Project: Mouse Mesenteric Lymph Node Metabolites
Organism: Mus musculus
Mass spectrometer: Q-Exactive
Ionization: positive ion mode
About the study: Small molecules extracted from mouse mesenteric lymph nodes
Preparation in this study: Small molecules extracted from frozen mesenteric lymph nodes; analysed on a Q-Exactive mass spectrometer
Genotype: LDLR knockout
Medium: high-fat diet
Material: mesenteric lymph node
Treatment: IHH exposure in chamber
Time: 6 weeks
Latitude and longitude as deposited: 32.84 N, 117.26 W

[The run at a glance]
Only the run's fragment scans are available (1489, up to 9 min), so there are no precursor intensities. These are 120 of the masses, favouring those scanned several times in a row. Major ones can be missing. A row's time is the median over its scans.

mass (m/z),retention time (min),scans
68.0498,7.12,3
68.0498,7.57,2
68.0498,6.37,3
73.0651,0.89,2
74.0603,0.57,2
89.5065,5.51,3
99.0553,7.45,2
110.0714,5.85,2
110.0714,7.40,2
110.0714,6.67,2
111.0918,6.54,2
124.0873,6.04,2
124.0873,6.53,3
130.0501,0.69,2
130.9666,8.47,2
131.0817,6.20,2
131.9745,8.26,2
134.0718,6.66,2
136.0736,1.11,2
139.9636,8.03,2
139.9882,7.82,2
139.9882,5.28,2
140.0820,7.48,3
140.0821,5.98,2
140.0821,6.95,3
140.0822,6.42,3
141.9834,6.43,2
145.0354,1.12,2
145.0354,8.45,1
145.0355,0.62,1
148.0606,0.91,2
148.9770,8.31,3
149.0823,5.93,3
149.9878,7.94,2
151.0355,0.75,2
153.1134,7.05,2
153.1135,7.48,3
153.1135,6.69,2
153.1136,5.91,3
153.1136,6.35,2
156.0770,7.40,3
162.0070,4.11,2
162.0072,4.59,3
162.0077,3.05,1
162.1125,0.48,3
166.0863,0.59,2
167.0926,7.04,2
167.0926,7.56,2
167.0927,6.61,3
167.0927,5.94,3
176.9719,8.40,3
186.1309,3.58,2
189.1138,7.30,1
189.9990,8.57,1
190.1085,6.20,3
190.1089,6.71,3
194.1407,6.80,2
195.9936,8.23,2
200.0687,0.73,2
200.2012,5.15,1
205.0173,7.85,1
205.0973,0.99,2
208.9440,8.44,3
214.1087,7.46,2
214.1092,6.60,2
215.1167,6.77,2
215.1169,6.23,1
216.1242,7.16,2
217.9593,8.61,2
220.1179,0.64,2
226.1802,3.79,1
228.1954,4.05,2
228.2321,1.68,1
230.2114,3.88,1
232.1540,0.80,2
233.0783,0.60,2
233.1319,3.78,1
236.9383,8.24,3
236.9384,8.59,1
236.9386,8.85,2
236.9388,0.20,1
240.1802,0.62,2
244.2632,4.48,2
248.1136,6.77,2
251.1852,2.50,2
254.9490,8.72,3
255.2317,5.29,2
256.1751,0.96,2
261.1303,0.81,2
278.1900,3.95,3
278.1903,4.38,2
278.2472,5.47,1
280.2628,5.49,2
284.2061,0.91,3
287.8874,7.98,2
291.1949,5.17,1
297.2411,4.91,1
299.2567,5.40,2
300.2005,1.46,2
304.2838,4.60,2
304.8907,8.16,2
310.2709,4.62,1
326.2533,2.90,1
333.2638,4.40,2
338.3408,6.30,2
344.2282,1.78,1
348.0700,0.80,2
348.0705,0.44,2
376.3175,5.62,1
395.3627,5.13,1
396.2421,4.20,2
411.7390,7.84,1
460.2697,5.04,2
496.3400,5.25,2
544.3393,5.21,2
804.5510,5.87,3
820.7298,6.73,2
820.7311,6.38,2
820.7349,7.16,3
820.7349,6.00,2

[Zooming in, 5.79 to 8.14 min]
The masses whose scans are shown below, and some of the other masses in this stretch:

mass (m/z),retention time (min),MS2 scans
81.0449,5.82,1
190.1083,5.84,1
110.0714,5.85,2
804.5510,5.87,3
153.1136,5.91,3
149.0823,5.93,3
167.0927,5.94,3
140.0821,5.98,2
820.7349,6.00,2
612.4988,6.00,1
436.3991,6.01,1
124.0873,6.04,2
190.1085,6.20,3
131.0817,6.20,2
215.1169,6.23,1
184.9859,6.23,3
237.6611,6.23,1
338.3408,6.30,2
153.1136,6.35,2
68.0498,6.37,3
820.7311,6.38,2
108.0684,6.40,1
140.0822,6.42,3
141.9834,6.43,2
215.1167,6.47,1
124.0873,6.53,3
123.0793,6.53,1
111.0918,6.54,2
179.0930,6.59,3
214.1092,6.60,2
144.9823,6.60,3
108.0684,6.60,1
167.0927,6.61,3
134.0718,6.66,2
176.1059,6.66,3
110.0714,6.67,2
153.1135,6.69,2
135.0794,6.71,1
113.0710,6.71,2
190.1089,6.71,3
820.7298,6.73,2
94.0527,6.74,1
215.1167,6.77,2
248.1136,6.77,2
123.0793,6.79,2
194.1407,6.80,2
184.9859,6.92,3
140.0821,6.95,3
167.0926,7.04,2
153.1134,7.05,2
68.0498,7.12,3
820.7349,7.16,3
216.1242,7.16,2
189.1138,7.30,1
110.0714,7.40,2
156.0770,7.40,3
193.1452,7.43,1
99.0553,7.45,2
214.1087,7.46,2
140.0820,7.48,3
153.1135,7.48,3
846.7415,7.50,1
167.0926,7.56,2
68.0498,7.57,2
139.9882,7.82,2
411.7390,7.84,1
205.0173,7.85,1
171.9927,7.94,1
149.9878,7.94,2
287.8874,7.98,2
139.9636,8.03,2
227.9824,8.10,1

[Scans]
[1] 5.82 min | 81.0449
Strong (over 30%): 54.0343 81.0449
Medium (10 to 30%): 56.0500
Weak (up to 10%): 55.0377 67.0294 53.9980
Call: Likely formula C4H4N2 ([M+H]+, ion C4H5N2+). Confidence 0.90.
Assigned peaks:
  81.0449: C4H5N2+ (precursor)
  54.0343: C3H4N+
Ranked candidates:
  Pyrimidine, c1cncnc1 as [M+H]+ 0.18
  1H-imidazol-5-ylmethanol, OCc1cnc[nH]1 as [M+H-H2O]+ 0.07
  Pyrazine, c1cnccn1 as [M+H]+ 0.03
  other 0.72

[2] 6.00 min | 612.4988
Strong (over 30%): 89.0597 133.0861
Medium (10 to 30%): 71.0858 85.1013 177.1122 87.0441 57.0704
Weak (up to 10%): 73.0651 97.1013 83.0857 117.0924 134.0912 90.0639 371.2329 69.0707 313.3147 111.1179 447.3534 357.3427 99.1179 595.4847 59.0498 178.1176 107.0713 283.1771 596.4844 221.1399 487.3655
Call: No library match. No confident formula. Low-mass fragments fit 97.1013 C7H13+, 89.0597 C4H9O2+, 87.0441 C4H7O2+, 85.1013 C6H13+, 83.0857 C6H11+, 71.0858 C5H11+, 57.0704 C4H9+. Often a marker: 89.0597 (polyethylene glycol unit); isomers are possible.

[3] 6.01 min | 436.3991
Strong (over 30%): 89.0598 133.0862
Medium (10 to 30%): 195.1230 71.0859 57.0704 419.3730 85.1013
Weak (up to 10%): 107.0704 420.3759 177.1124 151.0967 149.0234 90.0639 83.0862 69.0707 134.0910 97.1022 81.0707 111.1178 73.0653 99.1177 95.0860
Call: Likely 2-[2-[2-(2-hexadecoxyethoxy)ethoxy]ethoxy]ethanol, CCCCCCCCCCCCCCCCOCCOCCOCCOCCO or a close isomer (C24H50O5, [M+NH4]+). Confidence 0.71. Class: Organooxygen compounds.
Assigned peaks:
  419.3730: C24H51O5+
  195.1230: C8H19O5+
  151.0967: C6H15O4+
  107.0704: C4H11O3+
  85.1013: C6H13+
  83.0862: C6H11+
  71.0859: C5H11+
  57.0704: C4H9+

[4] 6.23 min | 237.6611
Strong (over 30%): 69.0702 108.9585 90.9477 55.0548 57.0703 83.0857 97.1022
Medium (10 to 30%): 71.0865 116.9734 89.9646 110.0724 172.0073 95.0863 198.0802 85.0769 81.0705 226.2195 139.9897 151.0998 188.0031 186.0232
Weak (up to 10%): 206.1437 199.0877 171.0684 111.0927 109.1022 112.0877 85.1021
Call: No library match. No confident formula.

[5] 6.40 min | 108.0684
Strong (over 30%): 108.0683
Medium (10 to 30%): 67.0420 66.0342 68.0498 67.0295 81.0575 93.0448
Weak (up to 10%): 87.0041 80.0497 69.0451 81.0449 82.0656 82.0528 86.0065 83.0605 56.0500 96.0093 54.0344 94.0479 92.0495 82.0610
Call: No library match. No confident formula. Losses from the precursor: HCN to 81.0575. Low-mass fragments fit 93.0448 C5H5N2+, 81.0449 C4H5N2+, 80.0497 C5H6N+, 69.0451 C3H5N2+, 68.0498 C4H6N+, 67.0295 C3H3N2+, 66.0342 C4H4N+.

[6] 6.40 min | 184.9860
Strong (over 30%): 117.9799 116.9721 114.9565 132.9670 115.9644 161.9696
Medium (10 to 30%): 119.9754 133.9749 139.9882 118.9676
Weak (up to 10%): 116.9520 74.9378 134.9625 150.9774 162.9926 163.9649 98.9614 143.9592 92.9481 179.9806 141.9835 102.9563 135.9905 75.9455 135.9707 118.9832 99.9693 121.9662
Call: Reads as inorganic or metal-containing ion. Confidence 0.80.

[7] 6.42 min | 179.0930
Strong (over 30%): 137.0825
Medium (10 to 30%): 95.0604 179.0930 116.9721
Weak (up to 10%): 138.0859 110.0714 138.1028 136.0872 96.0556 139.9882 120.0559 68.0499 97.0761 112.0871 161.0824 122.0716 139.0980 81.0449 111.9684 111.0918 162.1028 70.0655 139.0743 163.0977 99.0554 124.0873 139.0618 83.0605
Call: Likely formula C8H10N4O ([M+H]+, ion C8H11N4O+). Confidence 0.85.
Assigned peaks:
  179.0930: C8H11N4O+ (precursor)
  161.0824: C8H9N4+
  137.0825: C6H9N4+
  136.0872: C7H10N3+
  122.0716: C6H8N3+
  120.0559: C6H6N3+
  112.0871: C5H10N3+
  110.0714: C5H8N3+
  97.0761: C5H9N2+
  96.0556: C4H6N3+
  95.0604: C5H7N2+
  68.0499: C4H6N+

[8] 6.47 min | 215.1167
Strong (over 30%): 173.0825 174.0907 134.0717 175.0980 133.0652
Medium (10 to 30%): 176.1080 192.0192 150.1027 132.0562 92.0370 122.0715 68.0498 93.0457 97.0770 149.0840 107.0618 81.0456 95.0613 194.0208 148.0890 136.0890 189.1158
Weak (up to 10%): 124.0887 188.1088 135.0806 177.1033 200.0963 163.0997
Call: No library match. No confident formula. Low-mass fragments fit 97.0770 C5H9N2+, 95.0613 C5H7N2+, 81.0456 C4H5N2+, 68.0498 C4H6N+.

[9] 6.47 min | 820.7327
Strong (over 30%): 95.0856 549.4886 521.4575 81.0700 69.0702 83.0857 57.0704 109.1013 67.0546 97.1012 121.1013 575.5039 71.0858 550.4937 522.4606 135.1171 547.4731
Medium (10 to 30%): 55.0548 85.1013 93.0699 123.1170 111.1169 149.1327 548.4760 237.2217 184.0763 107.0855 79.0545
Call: Likely formula C51H94O6 ([M+NH4]+, ion C51H98NO6+). Confidence 0.85. Class: Glycerolipids. This scan alone may not settle the call.
Assigned peaks:
  575.5039: C37H67O4+
  549.4886: C35H65O4+
  547.4731: C35H63O4+
  521.4575: C33H61O4+
  237.2217: C16H29O+
  184.0763: C12H10NO+
  149.1327: C11H17+
  135.1171: C10H15+
  123.1170: C9H15+
  121.1013: C9H13+
  111.1169: C8H15+
  109.1013: C8H13+
  107.0855: C8H11+
  97.1012: C7H13+
  95.0856: C7H11+
  93.0699: C7H9+
  85.1013: C6H13+
  83.0857: C6H11+
  81.0700: C6H9+
  79.0545: C6H7+
  71.0858: C5H11+
  69.0702: C5H9+
  67.0546: C5H7+
  57.0704: C4H9+
  55.0548: C4H7+

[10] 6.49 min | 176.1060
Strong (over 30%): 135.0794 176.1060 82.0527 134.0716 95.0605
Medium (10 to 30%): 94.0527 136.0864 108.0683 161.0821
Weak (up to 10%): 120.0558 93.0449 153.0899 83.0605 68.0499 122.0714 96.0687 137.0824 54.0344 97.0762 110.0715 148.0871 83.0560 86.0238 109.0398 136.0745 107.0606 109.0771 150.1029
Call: Ion formula probably C11H14NO+. The call may need more than this one scan.

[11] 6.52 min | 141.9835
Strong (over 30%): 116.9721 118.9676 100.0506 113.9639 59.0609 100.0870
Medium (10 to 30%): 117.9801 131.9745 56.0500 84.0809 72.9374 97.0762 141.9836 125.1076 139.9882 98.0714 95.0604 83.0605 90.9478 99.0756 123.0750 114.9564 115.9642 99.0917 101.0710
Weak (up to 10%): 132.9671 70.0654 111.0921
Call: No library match. No confident formula.

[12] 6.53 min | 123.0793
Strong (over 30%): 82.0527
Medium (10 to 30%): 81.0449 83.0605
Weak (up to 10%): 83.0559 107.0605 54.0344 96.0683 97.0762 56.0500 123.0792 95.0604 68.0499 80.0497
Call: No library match. No confident formula. Low-mass fragments fit 83.0605 C4H7N2+, 81.0449 C4H5N2+.

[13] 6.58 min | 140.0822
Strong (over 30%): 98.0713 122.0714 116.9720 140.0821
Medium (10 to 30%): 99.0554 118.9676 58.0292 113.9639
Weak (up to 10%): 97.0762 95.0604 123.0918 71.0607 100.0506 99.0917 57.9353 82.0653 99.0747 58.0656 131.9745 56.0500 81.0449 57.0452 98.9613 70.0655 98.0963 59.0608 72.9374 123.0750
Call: Likely formula C6H9N3O ([M+H]+, ion C6H10N3O+). Confidence 0.85.
Assigned peaks:
  140.0821: C6H10N3O+ (precursor)
  122.0714: C6H8N3+
  100.0506: C3H6N3O+
  99.0554: C4H7N2O+
  98.0713: C4H8N3+
  97.0762: C5H9N2+
  95.0604: C5H7N2+
  82.0653: C5H8N+
  81.0449: C4H5N2+
  71.0607: C3H7N2+
  58.0656: C3H8N+
  58.0292: C2H4NO+
  57.0452: C2H5N2+
  56.0500: C3H6N+

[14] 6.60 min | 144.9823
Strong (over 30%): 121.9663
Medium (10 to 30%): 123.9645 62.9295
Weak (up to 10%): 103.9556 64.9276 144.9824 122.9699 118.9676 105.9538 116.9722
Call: Reads as inorganic or metal-containing ion. Confidence 0.80.

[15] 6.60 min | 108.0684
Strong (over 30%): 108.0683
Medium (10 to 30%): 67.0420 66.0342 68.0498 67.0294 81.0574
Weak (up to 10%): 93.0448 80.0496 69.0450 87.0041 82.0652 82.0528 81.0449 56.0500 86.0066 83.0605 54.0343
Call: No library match. No confident formula. Losses from the precursor: HCN to 81.0574. Low-mass fragments fit 93.0448 C5H5N2+, 81.0449 C4H5N2+, 80.0496 C5H6N+, 69.0450 C3H5N2+, 68.0498 C4H6N+, 67.0294 C3H3N2+, 66.0342 C4H4N+.

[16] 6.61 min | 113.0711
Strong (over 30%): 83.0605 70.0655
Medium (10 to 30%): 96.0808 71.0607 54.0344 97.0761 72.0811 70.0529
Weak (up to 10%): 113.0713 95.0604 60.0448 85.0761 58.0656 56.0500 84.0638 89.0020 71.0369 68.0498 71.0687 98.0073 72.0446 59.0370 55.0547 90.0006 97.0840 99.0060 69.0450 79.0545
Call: Likely formula C5H8N2O ([M+H]+, ion C5H9N2O+). Confidence 0.78.
Assigned peaks:
  113.0713: C5H9N2O+ (precursor)
  95.0604: C5H7N2+
  85.0761: C4H9N2+
  83.0605: C4H7N2+
  71.0607: C3H7N2+
  70.0655: C4H8N+
  60.0448: C2H6NO+
  58.0656: C3H8N+
  56.0500: C3H6N+
  54.0344: C3H4N+

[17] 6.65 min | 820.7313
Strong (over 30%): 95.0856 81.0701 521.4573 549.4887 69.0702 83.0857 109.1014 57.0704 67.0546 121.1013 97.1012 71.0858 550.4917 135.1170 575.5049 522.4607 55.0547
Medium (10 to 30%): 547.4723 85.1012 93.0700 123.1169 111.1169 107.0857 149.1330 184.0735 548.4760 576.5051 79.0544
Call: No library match. No confident formula. Low-mass fragments fit 149.1330 C11H17+, 135.1170 C10H15+, 123.1169 C9H15+, 121.1013 C9H13+, 111.1169 C8H15+, 109.1014 C8H13+, 107.0857 C8H11+, 97.1012 C7H13+, 95.0856 C7H11+, 93.0700 C7H9+, 85.1012 C6H13+, 83.0857 C6H11+, 81.0701 C6H9+, 79.0544 C6H7+, 71.0858 C5H11+, 69.0702 C5H9+, 67.0546 C5H7+, 57.0704 C4H9+, 55.0547 C4H7+.

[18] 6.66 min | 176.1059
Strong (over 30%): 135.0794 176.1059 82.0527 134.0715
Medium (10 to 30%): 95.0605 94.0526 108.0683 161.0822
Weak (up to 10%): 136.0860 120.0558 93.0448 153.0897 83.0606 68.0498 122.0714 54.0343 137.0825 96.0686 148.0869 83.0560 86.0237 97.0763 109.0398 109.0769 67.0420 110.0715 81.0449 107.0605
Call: Ion formula probably C11H14NO+. The call may need more than this one scan.

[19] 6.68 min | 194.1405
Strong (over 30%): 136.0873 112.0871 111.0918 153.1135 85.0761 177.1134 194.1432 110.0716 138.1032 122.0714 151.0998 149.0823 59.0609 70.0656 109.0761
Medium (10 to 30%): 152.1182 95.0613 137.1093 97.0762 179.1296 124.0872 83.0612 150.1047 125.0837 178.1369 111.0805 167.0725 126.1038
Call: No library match. Formula candidates: C9H16N5+ 0.88. If right, neutral C9H15N5, [M+H]+. Under C9H16N5+: peaks explained: 153.1135 C7H13N4+, 152.1182 C8H14N3+, 149.0823 C7H9N4+, 138.1032 C7H12N3+, 136.0873 C7H10N3+, 124.0872 C6H10N3+, 122.0714 C6H8N3+, 112.0871 C5H10N3+, 111.0918 C6H11N2+, 110.0716 C5H8N3+, 109.0761 C6H9N2+, 97.0762 C5H9N2+, 95.0613 C5H7N2+, 85.0761 C4H9N2+, 83.0612 C4H7N2+, 70.0656 C4H8N+, 59.0609 C2H7N2+. Losses from the precursor: NH3 to 177.1134, C2H7N to 149.0823.

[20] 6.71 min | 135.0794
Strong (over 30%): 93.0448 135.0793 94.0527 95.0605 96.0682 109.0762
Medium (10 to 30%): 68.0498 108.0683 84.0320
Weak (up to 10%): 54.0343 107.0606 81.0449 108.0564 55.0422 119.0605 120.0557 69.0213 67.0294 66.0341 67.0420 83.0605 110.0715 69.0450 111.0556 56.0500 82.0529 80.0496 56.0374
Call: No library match. No confident formula. Losses from the precursor: HCN to 108.0683. Low-mass fragments fit 107.0606 C6H7N2+, 95.0605 C5H7N2+, 93.0448 C5H5N2+, 81.0449 C4H5N2+, 68.0498 C4H6N+.

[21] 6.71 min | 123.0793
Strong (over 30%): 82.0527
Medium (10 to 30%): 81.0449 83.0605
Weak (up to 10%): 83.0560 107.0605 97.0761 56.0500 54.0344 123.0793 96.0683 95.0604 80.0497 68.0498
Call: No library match. No confident formula. Low-mass fragments fit 83.0605 C4H7N2+, 81.0449 C4H5N2+.

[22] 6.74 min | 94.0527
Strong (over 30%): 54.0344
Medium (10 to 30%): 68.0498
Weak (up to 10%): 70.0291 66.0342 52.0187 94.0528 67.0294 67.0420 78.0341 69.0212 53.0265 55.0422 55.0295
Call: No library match. No confident formula. Low-mass fragments fit 66.0342 C4H4N+, 54.0344 C3H4N+.

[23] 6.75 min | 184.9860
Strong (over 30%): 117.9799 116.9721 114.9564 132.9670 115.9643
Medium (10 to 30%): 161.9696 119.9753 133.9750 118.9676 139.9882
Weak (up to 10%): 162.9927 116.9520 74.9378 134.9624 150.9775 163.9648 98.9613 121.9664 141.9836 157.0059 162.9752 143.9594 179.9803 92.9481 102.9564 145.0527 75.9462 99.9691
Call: Reads as inorganic or metal-containing ion. Confidence 0.80.

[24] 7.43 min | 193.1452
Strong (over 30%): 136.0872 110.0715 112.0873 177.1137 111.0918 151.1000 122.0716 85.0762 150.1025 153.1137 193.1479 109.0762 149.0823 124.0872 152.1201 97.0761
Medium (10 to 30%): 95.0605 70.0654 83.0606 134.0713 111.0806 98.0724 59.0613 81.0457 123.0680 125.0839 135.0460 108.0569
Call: Ion formula probably C10H17N4+. The call may need more than this one scan. Confidence 0.57.
Assigned peaks:
  153.1137: C7H13N4+
  150.1025: C8H12N3+
  149.0823: C7H9N4+
  136.0872: C7H10N3+
  134.0713: C7H8N3+
  124.0872: C6H10N3+
  122.0716: C6H8N3+
  112.0873: C5H10N3+
  111.0918: C6H11N2+
  110.0715: C5H8N3+
  109.0762: C6H9N2+
  97.0761: C5H9N2+
  95.0605: C5H7N2+
  85.0762: C4H9N2+
  83.0606: C4H7N2+
  81.0457: C4H5N2+
  70.0654: C4H8N+
  59.0613: C2H7N2+

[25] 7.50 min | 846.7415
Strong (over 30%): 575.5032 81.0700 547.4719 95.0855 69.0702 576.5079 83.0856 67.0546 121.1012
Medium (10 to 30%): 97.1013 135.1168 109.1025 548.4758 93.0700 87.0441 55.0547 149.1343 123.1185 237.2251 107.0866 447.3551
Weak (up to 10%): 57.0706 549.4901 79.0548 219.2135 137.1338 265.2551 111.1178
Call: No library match. No confident formula. Low-mass fragments fit 135.1168 C10H15+, 121.1012 C9H13+, 111.1178 C8H15+, 107.0866 C8H11+, 97.1013 C7H13+, 95.0855 C7H11+, 93.0700 C7H9+, 87.0441 C4H7O2+, 83.0856 C6H11+, 81.0700 C6H9+, 79.0548 C6H7+, 69.0702 C5H9+, 67.0546 C5H7+, 57.0706 C4H9+, 55.0547 C4H7+.

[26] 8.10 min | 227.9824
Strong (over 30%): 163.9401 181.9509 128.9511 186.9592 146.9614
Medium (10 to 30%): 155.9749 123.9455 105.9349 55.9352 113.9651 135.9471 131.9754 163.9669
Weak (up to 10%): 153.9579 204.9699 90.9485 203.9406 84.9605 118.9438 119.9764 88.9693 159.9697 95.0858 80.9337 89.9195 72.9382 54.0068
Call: Reads as inorganic or metal-containing ion. Confidence 0.80.

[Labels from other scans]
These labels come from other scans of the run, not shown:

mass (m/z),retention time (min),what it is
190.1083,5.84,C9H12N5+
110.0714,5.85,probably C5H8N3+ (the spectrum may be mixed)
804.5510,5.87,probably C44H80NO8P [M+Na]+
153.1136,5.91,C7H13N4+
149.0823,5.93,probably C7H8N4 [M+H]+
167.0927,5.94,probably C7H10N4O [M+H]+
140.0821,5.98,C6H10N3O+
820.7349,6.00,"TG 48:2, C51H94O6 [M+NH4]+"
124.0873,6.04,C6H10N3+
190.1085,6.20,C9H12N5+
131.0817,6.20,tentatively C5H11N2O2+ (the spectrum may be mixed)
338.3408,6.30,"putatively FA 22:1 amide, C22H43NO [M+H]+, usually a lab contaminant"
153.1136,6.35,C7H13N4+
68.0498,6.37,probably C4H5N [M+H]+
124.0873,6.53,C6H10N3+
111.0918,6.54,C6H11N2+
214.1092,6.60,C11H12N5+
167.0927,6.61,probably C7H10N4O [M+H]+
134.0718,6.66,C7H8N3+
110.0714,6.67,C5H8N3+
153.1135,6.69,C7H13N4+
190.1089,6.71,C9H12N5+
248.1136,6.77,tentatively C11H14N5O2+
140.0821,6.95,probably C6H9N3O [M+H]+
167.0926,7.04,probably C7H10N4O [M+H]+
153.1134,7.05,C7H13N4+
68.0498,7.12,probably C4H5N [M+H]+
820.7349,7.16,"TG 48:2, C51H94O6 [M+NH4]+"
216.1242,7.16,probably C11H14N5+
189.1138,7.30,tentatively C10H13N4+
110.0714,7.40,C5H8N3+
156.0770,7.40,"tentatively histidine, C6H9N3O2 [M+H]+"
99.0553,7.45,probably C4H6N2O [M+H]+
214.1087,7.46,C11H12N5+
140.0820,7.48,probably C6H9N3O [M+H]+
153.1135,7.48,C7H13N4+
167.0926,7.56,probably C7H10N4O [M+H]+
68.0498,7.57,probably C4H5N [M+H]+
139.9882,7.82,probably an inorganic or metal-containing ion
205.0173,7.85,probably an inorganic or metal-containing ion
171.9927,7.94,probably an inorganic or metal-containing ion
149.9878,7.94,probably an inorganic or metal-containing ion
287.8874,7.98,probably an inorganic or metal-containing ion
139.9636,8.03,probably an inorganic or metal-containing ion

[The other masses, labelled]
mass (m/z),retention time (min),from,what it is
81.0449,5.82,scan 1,probably C4H4N2 [M+H]+
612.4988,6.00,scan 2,unknown
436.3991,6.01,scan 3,"likely 2-[2-[2-(2-hexadecoxyethoxy)ethoxy]ethoxy]ethanol or an isomer, C24H50O5 [M+NH4]+, usually a lab contaminant"
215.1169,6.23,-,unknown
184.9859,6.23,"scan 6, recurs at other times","probably an inorganic or metal-containing ion (perhaps background, or a peak's tail)"
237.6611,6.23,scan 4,unknown
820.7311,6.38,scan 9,probably C51H94O6 [M+NH4]+
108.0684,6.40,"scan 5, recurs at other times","unknown (perhaps background, or a peak's tail)"
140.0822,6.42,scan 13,probably C6H9N3O [M+H]+
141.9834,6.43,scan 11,unknown
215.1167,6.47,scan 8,unknown
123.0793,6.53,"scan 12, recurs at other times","unknown (perhaps background, or a peak's tail)"
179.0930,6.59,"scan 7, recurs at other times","probably C8H10N4O [M+H]+ (perhaps background, or a peak's tail)"
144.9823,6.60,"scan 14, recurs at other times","probably an inorganic or metal-containing ion (perhaps background, or a peak's tail)"
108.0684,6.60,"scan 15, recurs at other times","unknown (perhaps background, or a peak's tail)"
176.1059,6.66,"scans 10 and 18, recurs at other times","tentatively C11H14NO+ (perhaps background, or a peak's tail)"
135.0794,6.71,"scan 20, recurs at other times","unknown (perhaps background, or a peak's tail)"
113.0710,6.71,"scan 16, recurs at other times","probably C5H8N2O [M+H]+ (perhaps background, or a peak's tail)"
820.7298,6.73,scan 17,unknown
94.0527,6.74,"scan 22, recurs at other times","unknown (perhaps background, or a peak's tail)"
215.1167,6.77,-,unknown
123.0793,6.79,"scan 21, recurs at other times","unknown (perhaps background, or a peak's tail)"
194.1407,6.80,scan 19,unknown
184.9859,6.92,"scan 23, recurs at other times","probably an inorganic or metal-containing ion (perhaps background, or a peak's tail)"
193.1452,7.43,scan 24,tentatively C10H17N4+
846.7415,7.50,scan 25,unknown
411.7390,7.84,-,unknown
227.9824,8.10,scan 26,probably an inorganic or metal-containing ion